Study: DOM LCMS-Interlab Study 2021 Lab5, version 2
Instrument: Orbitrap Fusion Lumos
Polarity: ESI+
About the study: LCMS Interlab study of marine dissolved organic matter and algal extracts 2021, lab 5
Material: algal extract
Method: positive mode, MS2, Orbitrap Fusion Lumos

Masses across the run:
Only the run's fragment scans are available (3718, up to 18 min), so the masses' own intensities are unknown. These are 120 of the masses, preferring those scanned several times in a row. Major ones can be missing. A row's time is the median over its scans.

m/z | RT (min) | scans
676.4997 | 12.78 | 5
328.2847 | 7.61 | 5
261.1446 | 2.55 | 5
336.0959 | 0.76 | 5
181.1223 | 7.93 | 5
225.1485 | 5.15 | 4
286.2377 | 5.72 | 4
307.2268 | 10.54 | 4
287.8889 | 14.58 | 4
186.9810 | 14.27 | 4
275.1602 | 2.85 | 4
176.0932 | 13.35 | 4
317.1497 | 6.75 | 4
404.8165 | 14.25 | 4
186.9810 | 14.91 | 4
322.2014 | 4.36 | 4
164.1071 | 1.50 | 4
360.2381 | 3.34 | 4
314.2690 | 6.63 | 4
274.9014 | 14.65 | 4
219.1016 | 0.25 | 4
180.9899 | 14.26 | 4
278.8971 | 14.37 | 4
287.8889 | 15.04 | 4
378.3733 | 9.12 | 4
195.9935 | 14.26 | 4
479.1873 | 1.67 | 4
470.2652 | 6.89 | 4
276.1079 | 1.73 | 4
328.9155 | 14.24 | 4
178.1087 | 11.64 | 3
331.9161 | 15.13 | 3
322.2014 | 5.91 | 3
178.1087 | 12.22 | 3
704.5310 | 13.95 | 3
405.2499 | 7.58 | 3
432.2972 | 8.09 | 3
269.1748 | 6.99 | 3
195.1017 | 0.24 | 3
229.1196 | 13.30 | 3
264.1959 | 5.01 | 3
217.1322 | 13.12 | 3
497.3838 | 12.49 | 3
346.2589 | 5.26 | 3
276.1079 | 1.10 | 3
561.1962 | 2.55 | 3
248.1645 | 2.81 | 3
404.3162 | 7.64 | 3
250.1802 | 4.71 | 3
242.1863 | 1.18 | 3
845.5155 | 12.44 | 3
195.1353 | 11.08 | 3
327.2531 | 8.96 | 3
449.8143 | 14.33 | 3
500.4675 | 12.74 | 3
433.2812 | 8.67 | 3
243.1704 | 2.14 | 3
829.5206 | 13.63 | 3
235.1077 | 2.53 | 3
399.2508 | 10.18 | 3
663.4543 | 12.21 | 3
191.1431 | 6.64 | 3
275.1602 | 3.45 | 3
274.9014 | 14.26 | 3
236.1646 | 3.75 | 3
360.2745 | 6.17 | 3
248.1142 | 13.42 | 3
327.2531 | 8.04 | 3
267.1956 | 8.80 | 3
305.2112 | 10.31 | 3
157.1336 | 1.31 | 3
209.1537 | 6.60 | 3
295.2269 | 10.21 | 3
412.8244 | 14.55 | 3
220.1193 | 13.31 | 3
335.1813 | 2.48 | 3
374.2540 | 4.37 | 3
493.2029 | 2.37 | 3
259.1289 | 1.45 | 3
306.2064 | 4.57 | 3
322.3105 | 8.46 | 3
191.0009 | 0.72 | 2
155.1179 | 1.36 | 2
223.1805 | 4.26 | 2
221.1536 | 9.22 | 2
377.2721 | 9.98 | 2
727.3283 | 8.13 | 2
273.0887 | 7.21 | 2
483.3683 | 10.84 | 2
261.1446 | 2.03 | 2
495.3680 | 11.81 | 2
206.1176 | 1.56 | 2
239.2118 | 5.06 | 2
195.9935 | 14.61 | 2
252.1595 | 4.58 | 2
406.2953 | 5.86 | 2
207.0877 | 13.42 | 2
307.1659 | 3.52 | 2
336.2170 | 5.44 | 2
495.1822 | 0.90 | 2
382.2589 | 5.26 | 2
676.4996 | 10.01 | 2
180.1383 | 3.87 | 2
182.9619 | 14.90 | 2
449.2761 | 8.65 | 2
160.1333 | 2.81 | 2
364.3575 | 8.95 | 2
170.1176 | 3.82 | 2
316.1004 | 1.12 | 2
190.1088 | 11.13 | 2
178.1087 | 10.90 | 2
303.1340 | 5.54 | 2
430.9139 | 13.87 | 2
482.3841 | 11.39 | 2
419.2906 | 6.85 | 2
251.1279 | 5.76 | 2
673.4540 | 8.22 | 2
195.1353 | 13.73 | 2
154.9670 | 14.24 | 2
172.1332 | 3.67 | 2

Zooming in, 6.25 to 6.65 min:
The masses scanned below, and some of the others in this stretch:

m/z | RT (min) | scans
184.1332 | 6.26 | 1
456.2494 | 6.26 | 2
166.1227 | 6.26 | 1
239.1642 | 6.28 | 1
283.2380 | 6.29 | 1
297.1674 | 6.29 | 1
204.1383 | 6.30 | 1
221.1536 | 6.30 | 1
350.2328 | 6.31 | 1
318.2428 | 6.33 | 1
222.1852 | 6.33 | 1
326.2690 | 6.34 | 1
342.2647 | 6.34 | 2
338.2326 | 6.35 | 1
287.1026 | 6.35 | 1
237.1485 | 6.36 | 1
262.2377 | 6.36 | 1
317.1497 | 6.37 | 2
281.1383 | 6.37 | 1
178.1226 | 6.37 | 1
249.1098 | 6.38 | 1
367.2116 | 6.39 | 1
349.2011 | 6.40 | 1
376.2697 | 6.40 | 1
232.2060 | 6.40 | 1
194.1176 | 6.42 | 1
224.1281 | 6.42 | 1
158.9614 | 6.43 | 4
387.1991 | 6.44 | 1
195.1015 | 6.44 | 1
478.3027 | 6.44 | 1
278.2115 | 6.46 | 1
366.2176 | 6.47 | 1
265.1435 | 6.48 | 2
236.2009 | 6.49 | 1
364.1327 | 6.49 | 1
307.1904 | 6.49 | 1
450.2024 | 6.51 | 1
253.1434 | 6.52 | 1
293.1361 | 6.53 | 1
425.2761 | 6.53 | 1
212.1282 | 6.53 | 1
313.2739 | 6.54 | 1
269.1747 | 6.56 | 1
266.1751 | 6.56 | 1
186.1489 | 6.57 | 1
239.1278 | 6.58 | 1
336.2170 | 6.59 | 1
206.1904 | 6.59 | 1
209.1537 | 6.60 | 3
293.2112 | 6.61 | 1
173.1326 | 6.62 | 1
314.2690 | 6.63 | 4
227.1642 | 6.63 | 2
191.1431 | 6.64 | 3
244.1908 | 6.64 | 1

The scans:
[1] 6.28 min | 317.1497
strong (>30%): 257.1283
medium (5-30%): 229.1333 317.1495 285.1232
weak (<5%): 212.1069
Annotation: The ion is C17H21N2O4+.
Fragment ions: m/z 317.1495 C17H21N2O4+ precursor; m/z 285.1232 C16H17N2O3+; m/z 257.1283 C15H17N2O2+; m/z 229.1333 C14H17N2O+

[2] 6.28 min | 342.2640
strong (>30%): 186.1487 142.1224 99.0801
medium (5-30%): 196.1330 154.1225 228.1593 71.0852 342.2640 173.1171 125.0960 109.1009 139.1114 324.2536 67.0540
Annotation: The ion is C19H36NO4+.
Fragment ions: m/z 342.2640 C19H36NO4+ precursor; m/z 228.1593 C12H22NO3+; m/z 196.1330 C11H18NO2+; m/z 186.1487 C10H20NO2+; m/z 173.1171 C9H17O3+; m/z 154.1225 C9H16NO+; m/z 142.1224 C8H16NO+; m/z 139.1114 C9H15O+; m/z 125.0960 C8H13O+; m/z 109.1009 C8H13+; m/z 99.0801 C6H11O+; m/z 71.0852 C5H11+; m/z 67.0540 C5H7+

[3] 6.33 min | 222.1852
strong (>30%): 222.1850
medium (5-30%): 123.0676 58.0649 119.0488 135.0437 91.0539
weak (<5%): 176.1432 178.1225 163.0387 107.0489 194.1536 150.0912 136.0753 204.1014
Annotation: Likely formula C14H23NO ([M+H]+, ion C14H24NO+).
Fragment ions: m/z 222.1850 C14H24NO+ precursor; m/z 194.1536 C12H20NO+; m/z 178.1225 C11H16NO+; m/z 176.1432 C12H18N+; m/z 150.0912 C9H12NO+; m/z 136.0753 C8H10NO+; m/z 123.0676 C7H9NO+•; m/z 119.0488 C8H7O+; m/z 107.0489 C7H7O+; m/z 91.0539 C7H7+; m/z 58.0649 C3H8N+

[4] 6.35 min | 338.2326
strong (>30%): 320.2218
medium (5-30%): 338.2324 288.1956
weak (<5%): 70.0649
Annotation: Likely formula C19H31NO4 ([M+H]+, ion C19H32NO4+).
Fragment ions: m/z 338.2324 C19H32NO4+ precursor; m/z 320.2218 C19H30NO3+; m/z 288.1956 C18H26NO2+; m/z 70.0649 C4H8N+
Candidates for C19H31NO4 [M+H]+, with the chance of each: 0.48 CCCCCC(O)C=Cc1ocnc1CCCCCCC(=O)OC; 0.03 COC1CCC2CC3N(C)CCC4(C(C)C(=O)CCC34O)C2C1O; 0.49 not listed

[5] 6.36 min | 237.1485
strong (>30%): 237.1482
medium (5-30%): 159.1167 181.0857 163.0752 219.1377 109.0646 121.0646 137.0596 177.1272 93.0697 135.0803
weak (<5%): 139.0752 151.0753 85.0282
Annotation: Likely formula C14H20O3 ([M+H]+, ion C14H21O3+).
Fragment ions: m/z 237.1482 C14H21O3+ precursor; m/z 219.1377 C14H19O2+; m/z 181.0857 C10H13O3+; m/z 177.1272 C12H17O+; m/z 163.0752 C10H11O2+; m/z 159.1167 C12H15+; m/z 151.0753 C9H11O2+; m/z 139.0752 C8H11O2+; m/z 137.0596 C8H9O2+; m/z 135.0803 C9H11O+; m/z 121.0646 C8H9O+; m/z 109.0646 C7H9O+; m/z 93.0697 C7H9+; m/z 85.0282 C4H5O2+

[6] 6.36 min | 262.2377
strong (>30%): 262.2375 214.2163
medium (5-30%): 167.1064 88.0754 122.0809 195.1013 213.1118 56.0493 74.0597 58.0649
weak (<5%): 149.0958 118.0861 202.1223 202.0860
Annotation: Tentative composition C14H32NO3+.
Fragment ions: m/z 262.2375 C14H32NO3+ precursor; m/z 214.2163 C13H28NO+; m/z 122.0809 C4H12NO3+; m/z 118.0861 C5H12NO2+; m/z 88.0754 C4H10NO+; m/z 74.0597 C3H8NO+; m/z 58.0649 C3H8N+; m/z 56.0493 C3H6N+

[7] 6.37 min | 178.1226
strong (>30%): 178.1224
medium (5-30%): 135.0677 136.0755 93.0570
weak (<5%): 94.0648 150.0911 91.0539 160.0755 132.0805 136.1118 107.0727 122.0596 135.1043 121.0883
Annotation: The ion is C11H16NO+.
Fragment ions: m/z 178.1224 C11H16NO+ precursor; m/z 150.0911 C9H12NO+; m/z 136.1118 C9H14N+; m/z 136.0755 C8H10NO+; m/z 135.1043 C9H13N+•; m/z 135.0677 C8H9NO+•; m/z 132.0805 C9H10N+; m/z 122.0596 C7H8NO+; m/z 121.0883 C8H11N+•; m/z 107.0727 C7H9N+•; m/z 94.0648 C6H8N+; m/z 93.0570 C6H7N+•; m/z 91.0539 C7H7+

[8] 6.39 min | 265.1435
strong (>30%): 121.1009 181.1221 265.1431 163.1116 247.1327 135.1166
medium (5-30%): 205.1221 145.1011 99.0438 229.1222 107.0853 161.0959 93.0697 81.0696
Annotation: The ion is C15H21O4+.
Fragment ions: m/z 265.1431 C15H21O4+ precursor; m/z 247.1327 C15H19O3+; m/z 229.1222 C15H17O2+; m/z 205.1221 C13H17O2+; m/z 181.1221 C11H17O2+; m/z 163.1116 C11H15O+; m/z 161.0959 C11H13O+; m/z 145.1011 C11H13+; m/z 135.1166 C10H15+; m/z 121.1009 C9H13+; m/z 107.0853 C8H11+; m/z 99.0438 C5H7O2+; m/z 93.0697 C7H9+; m/z 81.0696 C6H9+

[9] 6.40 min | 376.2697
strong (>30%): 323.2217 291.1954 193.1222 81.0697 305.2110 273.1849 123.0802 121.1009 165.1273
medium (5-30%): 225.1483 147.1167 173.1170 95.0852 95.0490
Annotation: Likely formula C19H34O6 ([M+NH4]+, ion C19H38NO6+).
Fragment ions: m/z 323.2217 C19H31O4+; m/z 305.2110 C19H29O3+; m/z 291.1954 C18H27O3+; m/z 273.1849 C18H25O2+; m/z 193.1222 C12H17O2+; m/z 173.1170 C9H17O3+; m/z 165.1273 C11H17O+; m/z 147.1167 C11H15+; m/z 123.0802 C8H11O+; m/z 121.1009 C9H13+; m/z 95.0852 C7H11+; m/z 95.0490 C6H7O+; m/z 81.0697 C6H9+

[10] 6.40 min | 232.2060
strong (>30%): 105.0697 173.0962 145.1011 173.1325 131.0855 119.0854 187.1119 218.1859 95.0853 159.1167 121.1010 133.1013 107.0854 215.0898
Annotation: Neutral losses: C3H9N to 173.1325. Fragments with one fitting formula: 173.1325 C13H17+, 159.1167 C12H15+, 145.1011 C11H13+, 133.1013 C10H13+, 131.0855 C10H11+, 121.1010 C9H13+, 119.0854 C9H11+, 107.0854 C8H11+, 105.0697 C8H9+, 95.0853 C7H11+.

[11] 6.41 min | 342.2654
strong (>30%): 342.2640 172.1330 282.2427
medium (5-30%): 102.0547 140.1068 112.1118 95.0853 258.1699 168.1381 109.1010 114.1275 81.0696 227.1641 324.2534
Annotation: The ion is C19H36NO4+.
Fragment ions: m/z 342.2640 C19H36NO4+ precursor; m/z 324.2534 C19H34NO3+; m/z 282.2427 C17H32NO2+; m/z 258.1699 C13H24NO4+; m/z 227.1641 C13H23O3+; m/z 172.1330 C9H18NO2+; m/z 168.1381 C10H18NO+; m/z 140.1068 C8H14NO+; m/z 114.1275 C7H16N+; m/z 112.1118 C7H14N+; m/z 109.1010 C8H13+; m/z 102.0547 C4H8NO2+; m/z 95.0853 C7H11+; m/z 81.0696 C6H9+

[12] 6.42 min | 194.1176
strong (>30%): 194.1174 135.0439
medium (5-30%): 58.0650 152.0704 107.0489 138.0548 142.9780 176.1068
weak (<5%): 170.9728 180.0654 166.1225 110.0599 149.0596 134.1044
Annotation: The ion is C11H16NO2+.
Fragment ions: m/z 194.1174 C11H16NO2+ precursor; m/z 176.1068 C11H14NO+; m/z 166.1225 C10H16NO+; m/z 152.0704 C8H10NO2+; m/z 138.0548 C7H8NO2+; m/z 135.0439 C8H7O2+; m/z 107.0489 C7H7O+; m/z 58.0650 C3H8N+
Candidates, with the chance of each: 0.14 isoproterenol, CC(C)NCC(O)c1ccc(O)c(O)c1 as [M+H-H2O]+; 0.06 2-phenyl-2-(propan-2-ylamino)acetic acid, CC(C)NC(C(=O)O)c1ccccc1 as [M+H]+; 0.05 (4-carboxyphenyl)methyl-trimethylazanium, C[N+](C)(C)Cc1ccc(C(=O)O)cc1 as [M]+; 0.04 2-phenyl-2-(propylamino)acetic acid, CCCNC(C(=O)O)c1ccccc1 as [M+H]+; 0.71 not listed

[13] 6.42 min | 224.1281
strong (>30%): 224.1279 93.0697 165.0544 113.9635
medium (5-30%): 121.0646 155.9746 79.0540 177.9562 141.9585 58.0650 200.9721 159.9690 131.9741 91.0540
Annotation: The ion is C12H18NO3+.
Fragment ions: m/z 224.1279 C12H18NO3+ precursor; m/z 165.0544 C9H9O3+; m/z 121.0646 C8H9O+; m/z 93.0697 C7H9+; m/z 91.0540 C7H7+; m/z 79.0540 C6H7+; m/z 58.0650 C3H8N+

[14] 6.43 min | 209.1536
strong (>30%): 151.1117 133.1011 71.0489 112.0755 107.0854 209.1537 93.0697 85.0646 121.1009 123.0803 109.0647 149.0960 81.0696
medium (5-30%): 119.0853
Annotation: Likely formula C13H20O2 ([M+H]+, ion C13H21O2+).
Fragment ions: m/z 209.1537 C13H21O2+ precursor; m/z 151.1117 C10H15O+; m/z 149.0960 C10H13O+; m/z 133.1011 C10H13+; m/z 123.0803 C8H11O+; m/z 121.1009 C9H13+; m/z 119.0853 C9H11+; m/z 109.0647 C7H9O+; m/z 107.0854 C8H11+; m/z 93.0697 C7H9+; m/z 85.0646 C5H9O+; m/z 81.0696 C6H9+; m/z 71.0489 C4H7O+
Candidates for C13H20O2 [M+H]+, with the chance of each: 0.11 CC(=O)C=CC12OC1(C)CCCC2(C)C; 0.09 3,5,5-trimethyl-4-(3-oxobutyl)cyclohex-2-en-1-one, CC(=O)CCC1C(C)=CC(=O)CC1(C)C; 0.80 not listed

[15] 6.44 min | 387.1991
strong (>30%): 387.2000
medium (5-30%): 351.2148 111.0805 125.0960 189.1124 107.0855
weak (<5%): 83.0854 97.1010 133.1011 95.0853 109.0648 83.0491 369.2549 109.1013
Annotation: Fragments with one fitting formula: 133.1011 C10H13+, 125.0960 C8H13O+, 111.0805 C7H11O+, 109.1013 C8H13+, 109.0648 C7H9O+, 107.0855 C8H11+, 97.1010 C7H13+, 95.0853 C7H11+, 83.0854 C6H11+, 83.0491 C5H7O+.

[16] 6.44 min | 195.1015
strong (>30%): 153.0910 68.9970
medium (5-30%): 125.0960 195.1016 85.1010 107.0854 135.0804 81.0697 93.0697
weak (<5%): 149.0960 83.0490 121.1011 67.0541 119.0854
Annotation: The ion is C11H15O3+.
Fragment ions: m/z 195.1016 C11H15O3+ precursor; m/z 153.0910 C9H13O2+; m/z 149.0960 C10H13O+; m/z 135.0804 C9H11O+; m/z 125.0960 C8H13O+; m/z 107.0854 C8H11+; m/z 93.0697 C7H9+; m/z 81.0697 C6H9+; m/z 68.9970 C3HO2+

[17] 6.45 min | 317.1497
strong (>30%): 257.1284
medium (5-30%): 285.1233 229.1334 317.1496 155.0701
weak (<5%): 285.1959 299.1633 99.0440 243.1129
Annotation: Likely formula C17H20N2O4 ([M+H]+, ion C17H21N2O4+).
Fragment ions: m/z 317.1496 C17H21N2O4+ precursor; m/z 285.1233 C16H17N2O3+; m/z 257.1284 C15H17N2O2+; m/z 229.1334 C14H17N2O+; m/z 155.0701 C8H11O3+

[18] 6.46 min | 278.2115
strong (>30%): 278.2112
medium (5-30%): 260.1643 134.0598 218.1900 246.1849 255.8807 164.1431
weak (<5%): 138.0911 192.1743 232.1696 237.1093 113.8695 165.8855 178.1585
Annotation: Tentative composition C17H28NO2+.
Fragment ions: m/z 278.2112 C17H28NO2+ precursor; m/z 246.1849 C16H24NO+; m/z 232.1696 C15H22NO+; m/z 218.1900 C15H24N+; m/z 192.1743 C13H22N+; m/z 178.1585 C12H20N+; m/z 164.1431 C11H18N+; m/z 138.0911 C8H12NO+; m/z 134.0598 C8H8NO+

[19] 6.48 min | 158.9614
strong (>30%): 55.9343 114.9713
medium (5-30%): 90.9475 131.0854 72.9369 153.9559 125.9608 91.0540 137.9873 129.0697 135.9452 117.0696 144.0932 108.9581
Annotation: Likely salt cluster ion.

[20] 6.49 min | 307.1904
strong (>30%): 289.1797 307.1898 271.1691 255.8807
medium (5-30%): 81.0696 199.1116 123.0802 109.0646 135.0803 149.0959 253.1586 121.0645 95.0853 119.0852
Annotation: The ion is C18H27O4+.
Fragment ions: m/z 307.1898 C18H27O4+ precursor; m/z 289.1797 C18H25O3+; m/z 271.1691 C18H23O2+; m/z 253.1586 C18H21O+; m/z 149.0959 C10H13O+; m/z 135.0803 C9H11O+; m/z 123.0802 C8H11O+; m/z 121.0645 C8H9O+; m/z 119.0852 C9H11+; m/z 109.0646 C7H9O+; m/z 95.0853 C7H11+; m/z 81.0696 C6H9+

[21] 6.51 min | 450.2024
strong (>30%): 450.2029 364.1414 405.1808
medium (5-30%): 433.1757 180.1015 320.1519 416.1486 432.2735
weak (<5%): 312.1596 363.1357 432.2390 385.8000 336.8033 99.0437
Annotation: Tentative composition C25H28N3O5+.
Fragment ions: m/z 450.2029 C25H28N3O5+ precursor; m/z 433.1757 C25H25N2O5+; m/z 405.1808 C24H25N2O4+; m/z 364.1414 C21H20N2O4+•; m/z 312.1596 C19H22NO3+; m/z 180.1015 C10H14NO2+; m/z 99.0437 C5H7O2+

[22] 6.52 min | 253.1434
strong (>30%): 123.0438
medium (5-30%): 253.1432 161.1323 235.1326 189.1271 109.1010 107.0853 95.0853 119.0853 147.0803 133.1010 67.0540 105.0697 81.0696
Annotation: Likely formula C14H20O4 ([M+H]+, ion C14H21O4+).
Fragment ions: m/z 253.1432 C14H21O4+ precursor; m/z 235.1326 C14H19O3+; m/z 189.1271 C13H17O+; m/z 161.1323 C12H17+; m/z 147.0803 C10H11O+; m/z 133.1010 C10H13+; m/z 123.0438 C7H7O2+; m/z 119.0853 C9H11+; m/z 109.1010 C8H13+; m/z 107.0853 C8H11+; m/z 105.0697 C8H9+; m/z 95.0853 C7H11+; m/z 81.0696 C6H9+; m/z 67.0540 C5H7+

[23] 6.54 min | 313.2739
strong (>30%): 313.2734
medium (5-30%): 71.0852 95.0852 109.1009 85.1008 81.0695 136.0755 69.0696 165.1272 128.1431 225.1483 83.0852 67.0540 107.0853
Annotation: The ion is C19H37O3+.
Fragment ions: m/z 313.2734 C19H37O3+ precursor; m/z 165.1272 C11H17O+; m/z 109.1009 C8H13+; m/z 107.0853 C8H11+; m/z 95.0852 C7H11+; m/z 85.1008 C6H13+; m/z 83.0852 C6H11+; m/z 81.0695 C6H9+; m/z 71.0852 C5H11+; m/z 69.0696 C5H9+; m/z 67.0540 C5H7+

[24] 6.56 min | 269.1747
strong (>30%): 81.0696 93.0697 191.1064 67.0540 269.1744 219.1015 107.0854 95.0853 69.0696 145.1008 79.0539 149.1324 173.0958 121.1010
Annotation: The ion is C15H25O4+.
Fragment ions: m/z 269.1744 C15H25O4+ precursor; m/z 191.1064 C12H15O2+; m/z 173.0958 C12H13O+; m/z 149.1324 C11H17+; m/z 145.1008 C11H13+; m/z 121.1010 C9H13+; m/z 107.0854 C8H11+; m/z 95.0853 C7H11+; m/z 93.0697 C7H9+; m/z 81.0696 C6H9+; m/z 79.0539 C6H7+; m/z 69.0696 C5H9+; m/z 67.0540 C5H7+

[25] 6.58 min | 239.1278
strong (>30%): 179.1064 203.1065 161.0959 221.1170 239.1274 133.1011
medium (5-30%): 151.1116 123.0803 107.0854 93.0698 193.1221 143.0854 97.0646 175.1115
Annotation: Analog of Methyl jasmonate (CCC=CCC1C(=O)CCC1CC(=O)OC); mass difference +13.9793, +O -H2. Likely C13H18O4, observed as [M+H]+. The scaffold is a hypothesis.
Fragment ions: m/z 239.1274 C13H19O4+ precursor; m/z 221.1170 C13H17O3+; m/z 203.1065 C13H15O2+; m/z 193.1221 C12H17O2+; m/z 179.1064 C11H15O2+; m/z 175.1115 C12H15O+; m/z 161.0959 C11H13O+; m/z 151.1116 C10H15O+; m/z 133.1011 C10H13+; m/z 123.0803 C8H11O+; m/z 107.0854 C8H11+; m/z 97.0646 C6H9O+; m/z 93.0698 C7H9+

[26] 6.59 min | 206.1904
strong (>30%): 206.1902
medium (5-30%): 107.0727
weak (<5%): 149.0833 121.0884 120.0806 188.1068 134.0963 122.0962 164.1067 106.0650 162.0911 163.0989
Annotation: Likely formula C14H23N ([M+H]+, ion C14H24N+).
Fragment ions: m/z 206.1902 C14H24N+ precursor; m/z 134.0963 C9H12N+; m/z 122.0962 C8H12N+; m/z 121.0884 C8H11N+•; m/z 120.0806 C8H10N+; m/z 107.0727 C7H9N+•; m/z 106.0650 C7H8N+

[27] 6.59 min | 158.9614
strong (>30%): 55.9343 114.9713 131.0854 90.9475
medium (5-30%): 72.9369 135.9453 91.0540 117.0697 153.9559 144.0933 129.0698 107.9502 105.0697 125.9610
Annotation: Likely salt cluster ion.

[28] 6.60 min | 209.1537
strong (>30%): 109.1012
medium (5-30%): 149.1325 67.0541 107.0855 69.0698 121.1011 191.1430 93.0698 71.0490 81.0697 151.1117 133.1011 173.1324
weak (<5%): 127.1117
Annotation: The ion is C13H21O2+.
Fragment ions: m/z 191.1430 C13H19O+; m/z 173.1324 C13H17+; m/z 151.1117 C10H15O+; m/z 149.1325 C11H17+; m/z 133.1011 C10H13+; m/z 127.1117 C8H15O+; m/z 121.1011 C9H13+; m/z 109.1012 C8H13+; m/z 107.0855 C8H11+; m/z 93.0698 C7H9+; m/z 81.0697 C6H9+; m/z 71.0490 C4H7O+; m/z 69.0698 C5H9+; m/z 67.0541 C5H7+

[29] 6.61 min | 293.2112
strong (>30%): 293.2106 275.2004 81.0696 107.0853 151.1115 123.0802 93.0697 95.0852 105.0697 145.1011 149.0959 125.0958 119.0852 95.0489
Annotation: The ion is C18H29O3+.
Fragment ions: m/z 293.2106 C18H29O3+ precursor; m/z 275.2004 C18H27O2+; m/z 151.1115 C10H15O+; m/z 149.0959 C10H13O+; m/z 145.1011 C11H13+; m/z 125.0958 C8H13O+; m/z 123.0802 C8H11O+; m/z 119.0852 C9H11+; m/z 107.0853 C8H11+; m/z 105.0697 C8H9+; m/z 95.0852 C7H11+; m/z 95.0489 C6H7O+; m/z 93.0697 C7H9+; m/z 81.0696 C6H9+

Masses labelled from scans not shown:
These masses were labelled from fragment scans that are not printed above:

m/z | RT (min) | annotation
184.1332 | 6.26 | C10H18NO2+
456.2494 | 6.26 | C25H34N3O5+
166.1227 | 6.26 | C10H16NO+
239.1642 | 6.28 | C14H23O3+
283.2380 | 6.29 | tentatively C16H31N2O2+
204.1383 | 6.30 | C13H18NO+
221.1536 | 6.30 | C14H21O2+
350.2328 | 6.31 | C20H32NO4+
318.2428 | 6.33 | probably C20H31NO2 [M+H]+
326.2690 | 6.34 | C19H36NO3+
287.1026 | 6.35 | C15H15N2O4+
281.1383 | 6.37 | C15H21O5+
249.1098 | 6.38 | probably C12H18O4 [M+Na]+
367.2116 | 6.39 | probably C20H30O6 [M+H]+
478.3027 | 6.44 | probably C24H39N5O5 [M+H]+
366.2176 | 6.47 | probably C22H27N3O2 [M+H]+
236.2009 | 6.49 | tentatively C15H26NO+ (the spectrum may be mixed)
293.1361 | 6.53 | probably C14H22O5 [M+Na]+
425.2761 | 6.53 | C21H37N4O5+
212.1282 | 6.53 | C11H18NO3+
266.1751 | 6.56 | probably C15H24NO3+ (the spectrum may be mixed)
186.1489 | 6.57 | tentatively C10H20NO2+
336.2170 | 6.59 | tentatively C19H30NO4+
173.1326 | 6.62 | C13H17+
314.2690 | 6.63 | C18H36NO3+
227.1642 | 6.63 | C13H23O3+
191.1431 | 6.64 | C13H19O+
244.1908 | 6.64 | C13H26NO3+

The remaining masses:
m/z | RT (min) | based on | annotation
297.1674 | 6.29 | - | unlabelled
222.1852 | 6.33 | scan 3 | probably C14H23NO [M+H]+
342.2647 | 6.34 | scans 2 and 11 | C19H36NO4+
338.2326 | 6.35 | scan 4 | probably C19H31NO4 [M+H]+
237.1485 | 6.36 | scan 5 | probably C14H20O3 [M+H]+
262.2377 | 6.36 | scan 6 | tentatively C14H32NO3+
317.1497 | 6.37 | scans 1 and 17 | probably C17H20N2O4 [M+H]+
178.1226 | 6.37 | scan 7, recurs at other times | C11H16NO+ (perhaps background, or a peak's tail)
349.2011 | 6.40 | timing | probably [M+H-H2O]+ of the molecule that gives 367.2116 (C20H30O6)
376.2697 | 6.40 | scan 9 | probably C19H34O6 [M+NH4]+
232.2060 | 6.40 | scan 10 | unlabelled
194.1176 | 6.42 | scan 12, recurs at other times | C11H16NO2+ (perhaps background, or a peak's tail)
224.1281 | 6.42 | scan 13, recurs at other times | C12H18NO3+ (perhaps background, or a peak's tail)
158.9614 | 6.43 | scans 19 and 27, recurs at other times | probably a salt cluster ion (perhaps background, or a peak's tail)
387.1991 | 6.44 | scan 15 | unlabelled
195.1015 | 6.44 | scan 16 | C11H15O3+
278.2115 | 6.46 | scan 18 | tentatively C17H28NO2+
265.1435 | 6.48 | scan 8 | C15H21O4+
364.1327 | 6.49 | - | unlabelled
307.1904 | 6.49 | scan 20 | C18H27O4+
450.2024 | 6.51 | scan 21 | tentatively C25H28N3O5+
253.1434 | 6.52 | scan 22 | probably C14H20O4 [M+H]+
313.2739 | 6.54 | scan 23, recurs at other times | C19H37O3+ (perhaps background, or a peak's tail)
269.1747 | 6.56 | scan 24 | C15H25O4+
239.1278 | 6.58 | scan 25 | probably C13H18O4 [M+H]+
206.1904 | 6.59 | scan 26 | probably C14H23N [M+H]+
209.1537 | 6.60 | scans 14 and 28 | probably C13H20O2 [M+H]+
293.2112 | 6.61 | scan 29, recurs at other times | C18H29O3+ (perhaps background, or a peak's tail)

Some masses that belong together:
- At 6.39 min, 2 masses probably come from one molecule, C20H30O6: 367.2116 [M+H]+ and 349.2011 [M+H-H2O]+.